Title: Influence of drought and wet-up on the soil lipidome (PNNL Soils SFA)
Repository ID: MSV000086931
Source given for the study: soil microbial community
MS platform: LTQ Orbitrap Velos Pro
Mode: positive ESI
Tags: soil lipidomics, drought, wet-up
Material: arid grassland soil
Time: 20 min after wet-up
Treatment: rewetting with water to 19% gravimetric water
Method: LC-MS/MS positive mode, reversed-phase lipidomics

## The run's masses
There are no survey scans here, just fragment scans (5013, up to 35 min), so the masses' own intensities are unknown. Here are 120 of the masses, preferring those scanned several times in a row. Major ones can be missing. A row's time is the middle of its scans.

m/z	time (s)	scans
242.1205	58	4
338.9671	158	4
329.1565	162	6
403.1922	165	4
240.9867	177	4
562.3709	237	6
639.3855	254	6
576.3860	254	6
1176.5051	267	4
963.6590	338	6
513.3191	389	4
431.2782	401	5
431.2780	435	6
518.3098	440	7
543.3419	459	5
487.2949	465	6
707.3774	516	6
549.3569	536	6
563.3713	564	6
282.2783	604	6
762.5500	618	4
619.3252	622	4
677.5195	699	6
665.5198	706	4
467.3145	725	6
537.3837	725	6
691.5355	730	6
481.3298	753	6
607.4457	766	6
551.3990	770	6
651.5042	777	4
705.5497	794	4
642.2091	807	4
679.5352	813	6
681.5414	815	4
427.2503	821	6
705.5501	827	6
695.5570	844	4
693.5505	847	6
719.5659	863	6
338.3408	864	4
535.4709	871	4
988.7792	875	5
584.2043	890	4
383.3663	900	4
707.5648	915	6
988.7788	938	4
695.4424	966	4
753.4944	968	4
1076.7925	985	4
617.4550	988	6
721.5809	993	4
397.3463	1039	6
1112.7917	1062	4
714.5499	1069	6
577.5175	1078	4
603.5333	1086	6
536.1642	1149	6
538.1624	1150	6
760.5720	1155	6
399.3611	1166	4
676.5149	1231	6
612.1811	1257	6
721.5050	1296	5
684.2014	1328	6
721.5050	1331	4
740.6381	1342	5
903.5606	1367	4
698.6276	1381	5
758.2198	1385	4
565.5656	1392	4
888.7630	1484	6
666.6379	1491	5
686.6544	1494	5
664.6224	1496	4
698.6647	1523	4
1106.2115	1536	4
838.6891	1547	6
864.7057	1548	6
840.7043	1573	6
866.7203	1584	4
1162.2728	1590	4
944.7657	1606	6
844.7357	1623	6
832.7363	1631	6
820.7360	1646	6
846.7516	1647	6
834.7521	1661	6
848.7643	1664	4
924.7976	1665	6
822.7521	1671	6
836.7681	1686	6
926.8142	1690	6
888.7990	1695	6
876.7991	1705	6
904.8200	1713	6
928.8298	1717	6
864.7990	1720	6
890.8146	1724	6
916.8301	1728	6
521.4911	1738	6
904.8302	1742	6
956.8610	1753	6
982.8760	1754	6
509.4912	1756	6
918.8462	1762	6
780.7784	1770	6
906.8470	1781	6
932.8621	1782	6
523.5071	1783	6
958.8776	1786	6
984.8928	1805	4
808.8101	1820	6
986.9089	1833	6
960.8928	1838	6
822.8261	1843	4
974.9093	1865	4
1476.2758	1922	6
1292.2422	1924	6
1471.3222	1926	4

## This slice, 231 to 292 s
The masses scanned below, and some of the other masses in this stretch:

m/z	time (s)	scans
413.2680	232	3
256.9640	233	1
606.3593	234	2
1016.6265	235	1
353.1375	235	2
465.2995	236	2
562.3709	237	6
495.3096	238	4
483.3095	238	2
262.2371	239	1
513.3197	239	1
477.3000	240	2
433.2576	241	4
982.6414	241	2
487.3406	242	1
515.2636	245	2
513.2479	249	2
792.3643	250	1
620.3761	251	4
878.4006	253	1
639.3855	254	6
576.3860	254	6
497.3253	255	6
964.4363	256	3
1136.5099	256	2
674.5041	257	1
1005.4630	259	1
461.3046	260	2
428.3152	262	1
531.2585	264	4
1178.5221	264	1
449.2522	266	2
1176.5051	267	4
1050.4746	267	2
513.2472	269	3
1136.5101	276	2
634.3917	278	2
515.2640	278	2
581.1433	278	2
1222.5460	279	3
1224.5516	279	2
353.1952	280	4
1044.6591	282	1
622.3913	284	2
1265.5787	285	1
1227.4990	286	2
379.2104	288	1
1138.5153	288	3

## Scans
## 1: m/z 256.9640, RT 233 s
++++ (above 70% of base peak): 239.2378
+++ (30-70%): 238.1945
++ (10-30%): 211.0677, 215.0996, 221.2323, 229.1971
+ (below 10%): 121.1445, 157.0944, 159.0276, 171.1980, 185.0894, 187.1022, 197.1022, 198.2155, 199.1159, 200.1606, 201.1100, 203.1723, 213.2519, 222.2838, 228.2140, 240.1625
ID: Reads as inorganic or metal-containing ion. A better scan would help confirm this. Estimated probability 0.78.

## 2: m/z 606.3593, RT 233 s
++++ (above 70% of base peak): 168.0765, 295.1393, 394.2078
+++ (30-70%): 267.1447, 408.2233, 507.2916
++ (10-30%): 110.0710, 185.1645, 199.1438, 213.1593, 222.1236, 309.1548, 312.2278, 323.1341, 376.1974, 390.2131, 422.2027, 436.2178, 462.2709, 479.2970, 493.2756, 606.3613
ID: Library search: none. Formula: undetermined. Small ions: 110.0710 C5H8N3+.

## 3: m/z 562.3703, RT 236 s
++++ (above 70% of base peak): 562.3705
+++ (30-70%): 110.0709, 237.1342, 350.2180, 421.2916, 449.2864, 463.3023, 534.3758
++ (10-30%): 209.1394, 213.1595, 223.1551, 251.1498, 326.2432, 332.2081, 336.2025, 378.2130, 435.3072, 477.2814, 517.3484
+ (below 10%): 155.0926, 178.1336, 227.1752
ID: Ion C28H48N7O5+, likely [M+H]+ of C28H47N7O5; structure open. Estimated probability 0.80. Class: Carboxylic acids and derivatives.
Peaks: 110.0709: C5H8N3+; 155.0926: C6H11N4O+; 178.1336: C10H16N3+; 209.1394: C10H17N4O+; 213.1595: C11H21N2O2+; 223.1551: C11H19N4O+; 227.1752: C12H23N2O2+; 237.1342: C11H17N4O2+; 251.1498: C12H19N4O2+; 326.2432: C17H32N3O3+; 332.2081: C17H26N5O2+; 336.2025: C16H26N5O3+; 350.2180: C17H28N5O3+; 378.2130: C18H28N5O4+; 421.2916: C21H37N6O3+; 435.3072: C22H39N6O3+; 449.2864: C22H37N6O4+; 463.3023: C23H39N6O4+; 477.2814: C23H37N6O5+; 517.3484: C27H45N6O4+; 534.3758: C27H48N7O4+; 562.3705: precursor

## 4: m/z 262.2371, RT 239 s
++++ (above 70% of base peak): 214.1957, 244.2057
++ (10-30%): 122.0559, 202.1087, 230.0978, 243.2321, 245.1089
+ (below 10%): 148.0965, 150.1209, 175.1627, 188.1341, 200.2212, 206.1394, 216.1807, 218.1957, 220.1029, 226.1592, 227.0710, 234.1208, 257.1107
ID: The ion is C14H32NO3+. A better scan would help confirm this. Some main peaks are unassigned, so the spectrum may be mixed.

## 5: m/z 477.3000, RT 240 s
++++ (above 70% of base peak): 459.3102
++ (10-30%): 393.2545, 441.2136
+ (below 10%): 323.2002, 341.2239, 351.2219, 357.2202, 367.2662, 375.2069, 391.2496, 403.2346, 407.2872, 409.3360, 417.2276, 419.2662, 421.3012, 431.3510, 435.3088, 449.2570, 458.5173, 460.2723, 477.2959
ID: Ion formula probably C31H41O4+. May be an in-source fragment. Some main peaks are unassigned, so the spectrum may be mixed.

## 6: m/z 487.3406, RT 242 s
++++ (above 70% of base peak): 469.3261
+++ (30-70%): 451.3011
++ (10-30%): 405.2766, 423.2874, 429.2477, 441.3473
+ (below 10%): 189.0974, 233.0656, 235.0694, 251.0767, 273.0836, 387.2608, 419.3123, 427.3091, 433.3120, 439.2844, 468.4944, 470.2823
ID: The ion is C30H47O5+.

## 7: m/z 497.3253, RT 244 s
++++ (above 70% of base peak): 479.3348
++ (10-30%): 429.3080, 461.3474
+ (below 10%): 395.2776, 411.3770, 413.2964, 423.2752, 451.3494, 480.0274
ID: The ion is C31H45O5+. A better scan would help confirm this. Some main peaks are unassigned, so the spectrum may be mixed.

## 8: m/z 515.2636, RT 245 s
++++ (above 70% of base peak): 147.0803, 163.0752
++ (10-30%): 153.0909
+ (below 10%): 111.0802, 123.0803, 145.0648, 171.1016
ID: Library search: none. Formula candidates: C29H39O8+ 0.65. Under C29H39O8+: fragment formulas: 163.0752 C10H11O2+, 153.0909 C9H13O2+, 147.0803 C10H11O+, 145.0648 C10H9O+, 123.0803 C8H11O+, 111.0802 C7H11O+.

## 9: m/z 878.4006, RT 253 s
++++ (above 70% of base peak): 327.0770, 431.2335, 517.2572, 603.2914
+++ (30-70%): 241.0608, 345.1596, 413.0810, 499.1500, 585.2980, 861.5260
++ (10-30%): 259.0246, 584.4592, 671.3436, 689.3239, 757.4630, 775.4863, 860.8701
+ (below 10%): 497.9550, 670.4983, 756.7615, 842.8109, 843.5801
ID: Ion formula probably C40H64NO20+. This ion alone may not settle the call.

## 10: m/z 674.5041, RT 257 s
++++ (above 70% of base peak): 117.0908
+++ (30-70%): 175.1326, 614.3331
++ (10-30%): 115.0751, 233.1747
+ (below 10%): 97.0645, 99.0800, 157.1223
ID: Tentatively PPG (11), CC(O)COC(C)COC(C)COC(C)COC(C)COC(C)COC(C)COC(C)COC(C)COC(C)COC(C)CO (C33H68O12, [M+NH4]+). Estimated probability 0.69.
Possible structures for C33H68O12 [M+NH4]+ (probability): PPG (11), CC(O)COC(C)COC(C)COC(C)COC(C)COC(C)COC(C)COC(C)COC(C)COC(C)COC(C)CO, p=0.69; not listed, p=0.31
Peaks: 99.0800: C6H11O+; 115.0751: C6H11O2+; 117.0908: C6H13O2+; 157.1223: C9H17O2+; 175.1326: C9H19O3+; 233.1747: C12H25O4+

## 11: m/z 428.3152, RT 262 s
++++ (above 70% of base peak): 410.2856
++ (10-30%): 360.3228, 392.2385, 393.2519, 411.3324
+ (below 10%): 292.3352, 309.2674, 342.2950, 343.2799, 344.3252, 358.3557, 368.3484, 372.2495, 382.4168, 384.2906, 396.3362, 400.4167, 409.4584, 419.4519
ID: Ion formula probably C27H42NO3+. A better scan would help confirm this.

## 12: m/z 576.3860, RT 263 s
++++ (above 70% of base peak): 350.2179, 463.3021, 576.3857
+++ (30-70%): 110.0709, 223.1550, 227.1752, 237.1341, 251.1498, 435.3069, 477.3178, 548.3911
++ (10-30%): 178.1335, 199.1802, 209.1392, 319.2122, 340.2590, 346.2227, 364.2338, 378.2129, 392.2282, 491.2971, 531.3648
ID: Ion C29H50N7O5+, likely [M+H]+ of C29H49N7O5; structure open. Estimated probability 0.88. Class: Carboxylic acids and derivatives.
Peaks: 110.0709: C5H8N3+; 178.1335: C10H16N3+; 199.1802: C11H23N2O+; 209.1392: C10H17N4O+; 223.1550: C11H19N4O+; 227.1752: C12H23N2O2+; 237.1341: C11H17N4O2+; 251.1498: C12H19N4O2+; 319.2122: C17H27N4O2+; 340.2590: C18H34N3O3+; 346.2227: C18H28N5O2+; 350.2179: C17H28N5O3+; 364.2338: C18H30N5O3+; 378.2129: C18H28N5O4+; 392.2282: C19H30N5O4+; 435.3069: C22H39N6O3+; 463.3021: C23H39N6O4+; 477.3178: C24H41N6O4+; 491.2971: C24H39N6O5+; 531.3648: C28H47N6O4+; 548.3911: C28H50N7O4+; 576.3857: precursor

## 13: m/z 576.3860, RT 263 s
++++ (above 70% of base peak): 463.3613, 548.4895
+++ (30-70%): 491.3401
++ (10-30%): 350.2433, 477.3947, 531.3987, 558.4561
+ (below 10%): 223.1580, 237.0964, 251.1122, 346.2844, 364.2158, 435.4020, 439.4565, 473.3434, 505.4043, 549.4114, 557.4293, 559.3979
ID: Ion formula probably C29H50N7O5+. A better scan would help confirm this.

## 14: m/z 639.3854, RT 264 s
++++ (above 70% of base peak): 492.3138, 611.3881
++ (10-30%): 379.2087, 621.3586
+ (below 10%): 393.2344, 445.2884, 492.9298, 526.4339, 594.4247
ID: Ion formula probably C34H51N6O6+. A better scan would help confirm this.

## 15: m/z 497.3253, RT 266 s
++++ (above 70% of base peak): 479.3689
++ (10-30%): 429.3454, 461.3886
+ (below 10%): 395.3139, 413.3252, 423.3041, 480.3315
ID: The ion is C31H45O5+. A better scan would help confirm this. Some main peaks are unassigned, so the spectrum may be mixed.

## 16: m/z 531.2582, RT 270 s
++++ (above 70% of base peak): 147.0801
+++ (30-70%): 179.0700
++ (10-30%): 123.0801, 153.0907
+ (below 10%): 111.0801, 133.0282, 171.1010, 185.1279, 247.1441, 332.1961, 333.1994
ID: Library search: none. Formula: undetermined. Small ions: 171.1010 C9H15O3+, 123.0801 C8H11O+.

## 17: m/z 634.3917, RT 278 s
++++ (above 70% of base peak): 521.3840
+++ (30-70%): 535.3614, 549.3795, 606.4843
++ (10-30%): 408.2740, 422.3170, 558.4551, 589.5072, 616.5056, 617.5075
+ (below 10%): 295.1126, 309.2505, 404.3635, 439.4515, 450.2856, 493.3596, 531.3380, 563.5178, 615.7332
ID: Ion formula probably C31H52N7O7+. A better scan would help confirm this. Estimated probability 0.69.
Peaks: 521.3840: C30H47N7O+•

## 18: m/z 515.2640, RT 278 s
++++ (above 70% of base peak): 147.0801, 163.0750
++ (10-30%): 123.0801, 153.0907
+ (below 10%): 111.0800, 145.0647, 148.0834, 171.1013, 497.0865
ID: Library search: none. Formula candidates: C29H39O8+ 0.22. Small ions: 123.0801 C8H11O+.

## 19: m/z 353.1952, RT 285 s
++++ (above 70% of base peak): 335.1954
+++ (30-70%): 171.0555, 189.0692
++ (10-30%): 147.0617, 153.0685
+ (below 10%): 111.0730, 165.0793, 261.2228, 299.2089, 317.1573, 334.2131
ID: The ion is C19H29O6+. A better scan would help confirm this. Some main peaks are unassigned, so the spectrum may be mixed.

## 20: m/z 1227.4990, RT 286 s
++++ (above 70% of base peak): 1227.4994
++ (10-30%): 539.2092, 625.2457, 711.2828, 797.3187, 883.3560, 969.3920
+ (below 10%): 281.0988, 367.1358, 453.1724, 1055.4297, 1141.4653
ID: Ion formula probably C56H84NaO28+. This ion alone may not settle the call. Estimated probability 0.69.
Peaks: 281.0988: C12H18NaO6+; 367.1358: C16H24NaO8+; 1227.4994: precursor

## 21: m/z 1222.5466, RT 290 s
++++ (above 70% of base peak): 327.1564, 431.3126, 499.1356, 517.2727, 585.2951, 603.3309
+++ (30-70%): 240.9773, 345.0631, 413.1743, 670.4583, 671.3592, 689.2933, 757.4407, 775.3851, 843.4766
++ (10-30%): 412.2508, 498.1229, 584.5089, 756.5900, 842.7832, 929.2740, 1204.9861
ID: Ion formula probably C56H88NO28+. This ion alone may not settle the call. Estimated probability 0.63.
Peaks: 345.0631: C20H11NO5+•; 413.1743: C27H25O4+; 431.3126: C27H43O4+; 498.1229: C21H24NO13+; 499.1356: C29H23O8+; 517.2727: C36H37O3+; 775.3851: C41H59O14+; 843.4766: C36H75O21+; 929.2740: C37H53O27+

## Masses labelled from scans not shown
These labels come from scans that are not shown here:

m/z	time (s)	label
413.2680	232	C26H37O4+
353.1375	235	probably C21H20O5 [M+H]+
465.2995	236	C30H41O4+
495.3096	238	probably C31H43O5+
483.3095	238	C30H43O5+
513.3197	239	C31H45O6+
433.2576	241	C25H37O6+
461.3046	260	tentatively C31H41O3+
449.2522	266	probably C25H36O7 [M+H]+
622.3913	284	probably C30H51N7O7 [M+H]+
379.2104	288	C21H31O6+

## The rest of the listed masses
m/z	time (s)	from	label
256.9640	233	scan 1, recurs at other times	probably an inorganic or metal-containing ion (perhaps background, or a peak's tail)
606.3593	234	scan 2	unknown
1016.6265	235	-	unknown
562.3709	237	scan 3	probably C28H47N7O5 [M+H]+
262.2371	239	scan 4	probably C14H32NO3+ (the spectrum may be mixed)
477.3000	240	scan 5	tentatively C31H41O4+ (the spectrum may be mixed)
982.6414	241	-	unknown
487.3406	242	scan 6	probably C30H47O5+
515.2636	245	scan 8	unknown
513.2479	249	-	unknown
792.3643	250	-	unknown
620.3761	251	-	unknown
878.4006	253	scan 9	tentatively C40H64NO20+
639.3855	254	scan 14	tentatively C34H51N6O6+
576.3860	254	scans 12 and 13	probably C29H49N7O5 [M+H]+
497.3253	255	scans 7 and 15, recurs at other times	probably C31H45O5+ (the spectrum may be mixed) (perhaps background, or a peak's tail)
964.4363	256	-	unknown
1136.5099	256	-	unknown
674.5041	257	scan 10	tentatively PPG (11), C33H68O12 [M+NH4]+, usually a lab contaminant
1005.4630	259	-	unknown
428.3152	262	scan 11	tentatively C27H42NO3+
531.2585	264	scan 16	unknown
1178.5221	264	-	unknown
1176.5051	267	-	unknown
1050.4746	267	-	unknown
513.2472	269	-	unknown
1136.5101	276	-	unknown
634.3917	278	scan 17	tentatively C31H52N7O7+
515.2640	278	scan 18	unknown
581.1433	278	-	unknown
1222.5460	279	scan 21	tentatively C56H88NO28+
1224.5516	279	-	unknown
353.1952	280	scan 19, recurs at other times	probably C19H29O6+ (the spectrum may be mixed) (perhaps background, or a peak's tail)
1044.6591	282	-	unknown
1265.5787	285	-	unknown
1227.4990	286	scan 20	tentatively C56H84NaO28+
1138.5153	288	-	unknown